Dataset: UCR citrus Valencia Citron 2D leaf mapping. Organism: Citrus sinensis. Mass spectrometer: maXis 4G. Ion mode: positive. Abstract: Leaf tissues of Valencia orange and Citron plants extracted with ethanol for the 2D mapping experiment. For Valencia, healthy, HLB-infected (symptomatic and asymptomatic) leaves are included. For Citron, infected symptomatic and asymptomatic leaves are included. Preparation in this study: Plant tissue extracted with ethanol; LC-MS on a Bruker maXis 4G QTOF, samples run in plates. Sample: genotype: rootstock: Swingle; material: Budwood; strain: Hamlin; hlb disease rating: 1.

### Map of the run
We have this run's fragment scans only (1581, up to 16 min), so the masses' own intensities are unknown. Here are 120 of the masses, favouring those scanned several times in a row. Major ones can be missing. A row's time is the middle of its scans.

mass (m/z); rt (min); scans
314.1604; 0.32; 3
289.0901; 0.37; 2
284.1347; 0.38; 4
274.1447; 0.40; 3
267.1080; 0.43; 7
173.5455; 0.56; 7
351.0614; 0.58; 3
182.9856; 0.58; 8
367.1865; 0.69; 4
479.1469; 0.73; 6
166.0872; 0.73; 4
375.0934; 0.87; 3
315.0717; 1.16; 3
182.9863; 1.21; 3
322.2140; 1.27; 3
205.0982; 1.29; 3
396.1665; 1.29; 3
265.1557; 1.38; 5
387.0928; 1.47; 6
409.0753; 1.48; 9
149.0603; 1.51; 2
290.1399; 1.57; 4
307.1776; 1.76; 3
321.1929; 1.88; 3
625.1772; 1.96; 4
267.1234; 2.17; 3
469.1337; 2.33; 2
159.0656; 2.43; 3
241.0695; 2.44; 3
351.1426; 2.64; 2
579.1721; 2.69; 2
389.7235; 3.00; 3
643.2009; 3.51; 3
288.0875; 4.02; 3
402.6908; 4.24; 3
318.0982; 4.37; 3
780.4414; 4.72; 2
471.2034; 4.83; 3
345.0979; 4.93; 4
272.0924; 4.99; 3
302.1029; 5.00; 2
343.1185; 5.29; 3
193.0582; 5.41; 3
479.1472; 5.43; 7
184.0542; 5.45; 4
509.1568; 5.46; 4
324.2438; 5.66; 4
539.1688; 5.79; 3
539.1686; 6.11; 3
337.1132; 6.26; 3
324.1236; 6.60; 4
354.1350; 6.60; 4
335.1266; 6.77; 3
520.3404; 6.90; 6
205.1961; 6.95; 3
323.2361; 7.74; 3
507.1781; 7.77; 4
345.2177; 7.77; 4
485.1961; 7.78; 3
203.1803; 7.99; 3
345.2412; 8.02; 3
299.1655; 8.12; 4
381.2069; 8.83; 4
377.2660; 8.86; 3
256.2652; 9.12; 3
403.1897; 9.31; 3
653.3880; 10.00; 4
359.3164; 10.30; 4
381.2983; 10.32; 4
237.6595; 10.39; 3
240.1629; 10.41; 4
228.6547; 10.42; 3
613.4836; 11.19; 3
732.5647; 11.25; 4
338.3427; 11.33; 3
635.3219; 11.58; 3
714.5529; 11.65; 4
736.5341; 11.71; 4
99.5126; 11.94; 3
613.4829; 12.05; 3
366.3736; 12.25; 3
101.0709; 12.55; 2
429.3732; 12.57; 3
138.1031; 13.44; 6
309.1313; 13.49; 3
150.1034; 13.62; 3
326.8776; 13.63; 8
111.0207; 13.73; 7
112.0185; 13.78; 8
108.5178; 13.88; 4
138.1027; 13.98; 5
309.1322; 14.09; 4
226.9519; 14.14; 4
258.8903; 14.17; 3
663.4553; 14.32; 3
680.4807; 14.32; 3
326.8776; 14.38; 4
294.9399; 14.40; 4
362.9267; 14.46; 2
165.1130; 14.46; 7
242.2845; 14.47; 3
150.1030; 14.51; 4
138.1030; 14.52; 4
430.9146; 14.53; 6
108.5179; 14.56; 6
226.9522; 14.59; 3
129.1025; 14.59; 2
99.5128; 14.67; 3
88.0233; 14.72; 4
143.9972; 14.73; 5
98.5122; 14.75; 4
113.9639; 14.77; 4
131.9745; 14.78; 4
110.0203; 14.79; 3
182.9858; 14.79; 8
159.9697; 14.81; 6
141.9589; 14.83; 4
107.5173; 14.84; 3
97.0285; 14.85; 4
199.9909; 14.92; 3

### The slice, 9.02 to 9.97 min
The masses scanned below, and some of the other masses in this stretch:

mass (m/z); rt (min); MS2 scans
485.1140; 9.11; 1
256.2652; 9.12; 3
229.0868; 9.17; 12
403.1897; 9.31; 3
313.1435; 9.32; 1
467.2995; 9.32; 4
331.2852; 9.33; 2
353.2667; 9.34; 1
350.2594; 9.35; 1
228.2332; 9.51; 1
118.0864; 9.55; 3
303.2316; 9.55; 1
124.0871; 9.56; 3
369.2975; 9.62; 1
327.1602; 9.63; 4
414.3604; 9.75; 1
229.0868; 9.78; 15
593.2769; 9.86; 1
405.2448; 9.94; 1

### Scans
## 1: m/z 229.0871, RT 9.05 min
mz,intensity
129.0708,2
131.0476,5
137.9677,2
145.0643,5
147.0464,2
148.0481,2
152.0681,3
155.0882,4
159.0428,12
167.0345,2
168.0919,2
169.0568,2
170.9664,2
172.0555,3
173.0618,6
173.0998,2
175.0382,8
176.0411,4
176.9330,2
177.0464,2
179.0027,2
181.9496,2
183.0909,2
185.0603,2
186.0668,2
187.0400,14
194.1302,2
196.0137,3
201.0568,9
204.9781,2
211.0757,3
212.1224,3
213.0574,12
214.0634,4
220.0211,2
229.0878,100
Tentative composition C14H13O3+.

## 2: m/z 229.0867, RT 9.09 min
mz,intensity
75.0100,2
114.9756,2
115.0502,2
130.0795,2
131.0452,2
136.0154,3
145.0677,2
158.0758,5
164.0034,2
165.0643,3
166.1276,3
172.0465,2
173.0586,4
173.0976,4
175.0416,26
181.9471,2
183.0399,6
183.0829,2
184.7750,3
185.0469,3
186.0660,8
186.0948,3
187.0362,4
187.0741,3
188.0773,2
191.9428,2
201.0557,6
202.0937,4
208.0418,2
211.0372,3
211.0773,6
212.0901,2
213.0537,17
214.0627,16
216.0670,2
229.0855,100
Ion formula C14H13O3+; adduct and structure open.

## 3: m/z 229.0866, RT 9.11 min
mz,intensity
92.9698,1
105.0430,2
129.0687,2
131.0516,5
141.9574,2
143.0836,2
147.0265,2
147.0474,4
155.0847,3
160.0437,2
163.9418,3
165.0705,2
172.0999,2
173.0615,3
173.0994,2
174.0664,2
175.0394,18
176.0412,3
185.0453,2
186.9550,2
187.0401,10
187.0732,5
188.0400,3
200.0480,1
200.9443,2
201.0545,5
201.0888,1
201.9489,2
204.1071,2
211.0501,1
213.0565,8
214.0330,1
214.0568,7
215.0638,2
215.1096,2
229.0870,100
Ion formula C14H13O3+; adduct and structure open.

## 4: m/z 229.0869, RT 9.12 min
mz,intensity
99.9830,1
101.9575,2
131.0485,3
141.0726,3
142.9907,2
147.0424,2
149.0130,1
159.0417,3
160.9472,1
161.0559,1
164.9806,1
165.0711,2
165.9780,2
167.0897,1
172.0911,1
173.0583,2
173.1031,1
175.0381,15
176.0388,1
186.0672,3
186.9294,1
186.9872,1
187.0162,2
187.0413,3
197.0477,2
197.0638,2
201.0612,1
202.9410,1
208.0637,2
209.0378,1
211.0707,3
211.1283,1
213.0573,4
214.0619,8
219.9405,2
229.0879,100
Tentative composition C14H13O3+. Estimated probability 0.88.
Assigned peaks:
  229.0879 C14H13O3+ (precursor)
  175.0381 C10H7O3+ (C4H6 lost)
  173.0583 C11H9O2+ (C3H4O lost)
  165.0711 C13H9+ (CH2O2 + H2O lost)
  131.0485 C9H7O+ (C5H6O2 lost)
Candidates, with the chance of each:
  0.06 Marmesin, CC(C)(O)C1Cc2cc3ccc(=O)oc3cc2O1 as [M+H-H2O]+
  0.05 Seselin, CC1(C)C=Cc2c(ccc3ccc(=O)oc23)O1 as [M+H]+
  0.89 something else

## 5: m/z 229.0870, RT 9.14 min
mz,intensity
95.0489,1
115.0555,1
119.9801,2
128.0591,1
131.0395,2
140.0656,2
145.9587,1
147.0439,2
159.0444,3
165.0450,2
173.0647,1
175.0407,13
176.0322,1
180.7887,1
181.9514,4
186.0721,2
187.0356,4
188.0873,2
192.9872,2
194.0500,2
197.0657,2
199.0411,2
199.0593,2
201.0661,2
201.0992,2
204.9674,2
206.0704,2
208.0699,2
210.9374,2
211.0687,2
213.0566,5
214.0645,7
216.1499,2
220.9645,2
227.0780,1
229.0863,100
Tentative composition C14H13O3+.

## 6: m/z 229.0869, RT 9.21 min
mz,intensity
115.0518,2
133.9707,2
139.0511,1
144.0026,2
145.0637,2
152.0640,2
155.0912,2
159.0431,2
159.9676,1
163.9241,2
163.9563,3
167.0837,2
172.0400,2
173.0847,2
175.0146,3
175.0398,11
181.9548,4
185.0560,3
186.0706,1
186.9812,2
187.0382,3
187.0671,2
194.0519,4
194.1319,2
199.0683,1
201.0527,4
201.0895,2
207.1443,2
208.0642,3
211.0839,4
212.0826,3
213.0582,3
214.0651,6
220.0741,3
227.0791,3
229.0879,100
Tentative composition C14H13O3+.

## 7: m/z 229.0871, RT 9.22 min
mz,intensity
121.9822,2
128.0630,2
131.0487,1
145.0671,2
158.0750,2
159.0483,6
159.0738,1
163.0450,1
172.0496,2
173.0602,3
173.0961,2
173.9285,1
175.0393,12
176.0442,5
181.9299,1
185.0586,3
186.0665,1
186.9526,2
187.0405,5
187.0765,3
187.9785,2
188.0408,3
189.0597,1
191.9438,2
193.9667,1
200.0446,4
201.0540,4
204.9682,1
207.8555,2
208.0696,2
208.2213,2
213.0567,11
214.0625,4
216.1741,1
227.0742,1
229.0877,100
Ion formula C14H13O3+; adduct and structure open. This scan alone may not settle the call.

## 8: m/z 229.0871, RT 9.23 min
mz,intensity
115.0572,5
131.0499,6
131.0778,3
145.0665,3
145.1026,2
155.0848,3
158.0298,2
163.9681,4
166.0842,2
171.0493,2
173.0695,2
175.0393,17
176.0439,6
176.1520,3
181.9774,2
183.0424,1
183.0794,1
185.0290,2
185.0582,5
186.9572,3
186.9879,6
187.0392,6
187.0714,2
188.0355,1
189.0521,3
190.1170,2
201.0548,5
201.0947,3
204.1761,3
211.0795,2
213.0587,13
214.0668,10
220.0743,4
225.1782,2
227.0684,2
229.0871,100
Tentative composition C14H13O3+.

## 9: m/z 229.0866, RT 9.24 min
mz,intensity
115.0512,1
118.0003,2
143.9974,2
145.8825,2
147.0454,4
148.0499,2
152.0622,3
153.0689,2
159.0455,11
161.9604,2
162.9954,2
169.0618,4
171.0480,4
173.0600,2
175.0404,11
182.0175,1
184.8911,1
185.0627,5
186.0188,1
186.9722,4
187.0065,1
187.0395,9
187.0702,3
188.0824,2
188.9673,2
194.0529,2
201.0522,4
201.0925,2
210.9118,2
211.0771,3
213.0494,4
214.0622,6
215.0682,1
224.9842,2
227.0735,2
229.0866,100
Ion formula C14H13O3+; adduct and structure open.

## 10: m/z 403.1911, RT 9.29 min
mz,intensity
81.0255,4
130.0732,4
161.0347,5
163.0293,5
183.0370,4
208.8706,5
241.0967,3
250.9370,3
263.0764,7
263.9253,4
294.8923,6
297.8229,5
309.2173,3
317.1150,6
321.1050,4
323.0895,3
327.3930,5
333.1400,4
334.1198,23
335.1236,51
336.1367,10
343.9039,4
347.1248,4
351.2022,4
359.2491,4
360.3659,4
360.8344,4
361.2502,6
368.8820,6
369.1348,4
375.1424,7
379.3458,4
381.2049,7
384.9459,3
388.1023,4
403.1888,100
Tentative composition C24H28NaO4+. This scan alone may not settle the call. Estimated probability 0.70.
Assigned peaks:
  403.1888 C24H28NaO4+ (precursor)
  347.1248 C20H20NaO4+ (C4H8 lost)
  335.1236 C19H20NaO4+ (C5H8 lost)

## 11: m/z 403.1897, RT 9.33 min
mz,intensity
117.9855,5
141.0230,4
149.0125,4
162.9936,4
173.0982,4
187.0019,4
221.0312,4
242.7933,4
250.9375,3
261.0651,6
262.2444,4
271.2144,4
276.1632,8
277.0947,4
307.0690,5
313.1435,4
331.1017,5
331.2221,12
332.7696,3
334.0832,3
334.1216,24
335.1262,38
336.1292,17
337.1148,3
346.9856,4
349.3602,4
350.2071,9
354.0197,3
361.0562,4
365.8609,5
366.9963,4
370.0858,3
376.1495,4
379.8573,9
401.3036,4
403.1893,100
Tentative composition C24H28NaO4+. This scan alone may not settle the call.

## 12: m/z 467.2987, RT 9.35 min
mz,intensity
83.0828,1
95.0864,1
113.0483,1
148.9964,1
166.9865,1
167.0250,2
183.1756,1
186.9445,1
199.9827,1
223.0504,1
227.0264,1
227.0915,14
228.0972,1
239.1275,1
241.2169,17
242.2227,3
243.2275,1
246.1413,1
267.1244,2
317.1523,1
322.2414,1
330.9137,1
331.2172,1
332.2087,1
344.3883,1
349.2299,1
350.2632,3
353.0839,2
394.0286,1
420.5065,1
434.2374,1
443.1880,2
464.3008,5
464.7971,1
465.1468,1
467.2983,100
Tentative composition C24H44NaO7+. Another ion of the same compound would help confirm this. Estimated probability 0.79.
Assigned peaks:
  467.2983 C24H44NaO7+ (precursor)
  241.2169 C15H29O2+
  239.1275 C13H19O4+
  227.0915 C11H15O5+
  183.1756 C12H23O+
  95.0864 C7H11+

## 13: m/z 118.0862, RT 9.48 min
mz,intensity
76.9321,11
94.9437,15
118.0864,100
Tentative composition C5H12NO2+.

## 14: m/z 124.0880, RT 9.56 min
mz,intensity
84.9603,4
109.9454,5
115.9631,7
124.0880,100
Tentative composition C6H10N3+. This scan alone may not settle the call.

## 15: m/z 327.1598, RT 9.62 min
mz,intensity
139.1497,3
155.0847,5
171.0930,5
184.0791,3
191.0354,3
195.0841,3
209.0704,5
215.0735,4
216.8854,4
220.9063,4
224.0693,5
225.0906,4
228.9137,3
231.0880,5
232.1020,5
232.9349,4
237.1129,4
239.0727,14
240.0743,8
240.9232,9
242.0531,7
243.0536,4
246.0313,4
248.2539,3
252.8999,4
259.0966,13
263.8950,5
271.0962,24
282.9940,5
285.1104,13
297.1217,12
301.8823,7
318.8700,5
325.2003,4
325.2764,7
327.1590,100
Tentative composition C20H23O4+.

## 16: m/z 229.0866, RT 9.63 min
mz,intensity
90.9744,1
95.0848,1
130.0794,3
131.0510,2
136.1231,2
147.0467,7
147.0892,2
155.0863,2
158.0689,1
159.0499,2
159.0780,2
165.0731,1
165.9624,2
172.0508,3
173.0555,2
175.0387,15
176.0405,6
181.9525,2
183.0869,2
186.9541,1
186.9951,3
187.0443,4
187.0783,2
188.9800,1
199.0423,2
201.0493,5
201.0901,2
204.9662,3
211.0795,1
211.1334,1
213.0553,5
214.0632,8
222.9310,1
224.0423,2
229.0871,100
Ion C14H13O3+, likely [M+H]+ of C14H12O3; structure open.

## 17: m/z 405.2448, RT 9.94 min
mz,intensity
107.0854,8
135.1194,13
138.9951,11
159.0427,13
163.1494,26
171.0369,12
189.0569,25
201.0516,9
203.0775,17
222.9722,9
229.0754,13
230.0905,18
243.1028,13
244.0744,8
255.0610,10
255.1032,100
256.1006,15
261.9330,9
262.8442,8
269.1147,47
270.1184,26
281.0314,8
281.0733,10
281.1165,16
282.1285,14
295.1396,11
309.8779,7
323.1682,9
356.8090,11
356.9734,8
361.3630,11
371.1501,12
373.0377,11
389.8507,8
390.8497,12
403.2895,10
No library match. Formula: undetermined. By mass alone: 163.1494 C12H19+, 107.0854 C8H11+.

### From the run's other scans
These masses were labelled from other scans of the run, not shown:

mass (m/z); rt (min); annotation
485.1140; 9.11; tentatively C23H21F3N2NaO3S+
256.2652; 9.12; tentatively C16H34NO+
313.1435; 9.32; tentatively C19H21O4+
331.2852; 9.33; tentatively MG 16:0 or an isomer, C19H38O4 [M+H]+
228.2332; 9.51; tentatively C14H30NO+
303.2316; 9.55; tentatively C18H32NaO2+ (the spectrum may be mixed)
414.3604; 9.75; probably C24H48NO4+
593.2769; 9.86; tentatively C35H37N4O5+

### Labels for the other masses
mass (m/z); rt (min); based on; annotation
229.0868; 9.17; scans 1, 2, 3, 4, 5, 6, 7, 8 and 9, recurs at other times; tentatively C14H13O3+ (perhaps background, or a peak's tail)
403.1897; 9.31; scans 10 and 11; tentatively C24H28NaO4+
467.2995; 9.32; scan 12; tentatively C24H44NaO7+
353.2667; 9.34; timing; probably [M+Na]+ of the molecule that gives 331.2852 (tentatively MG 16:0 or an isomer)
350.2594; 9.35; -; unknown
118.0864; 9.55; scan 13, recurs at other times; tentatively C5H12NO2+ (perhaps background, or a peak's tail)
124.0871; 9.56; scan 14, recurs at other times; tentatively C6H10N3+ (perhaps background, or a peak's tail)
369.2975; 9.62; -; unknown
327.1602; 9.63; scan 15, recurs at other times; tentatively C20H23O4+ (perhaps background, or a peak's tail)
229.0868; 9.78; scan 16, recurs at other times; probably C14H12O3 [M+H]+ (perhaps background, or a peak's tail)
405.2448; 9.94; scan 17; unknown

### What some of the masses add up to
- At 9.33 min, 2 masses probably come from one molecule, tentatively MG 16:0 or an isomer (C19H38O4): 331.2852 [M+H]+ and 353.2667 [M+Na]+.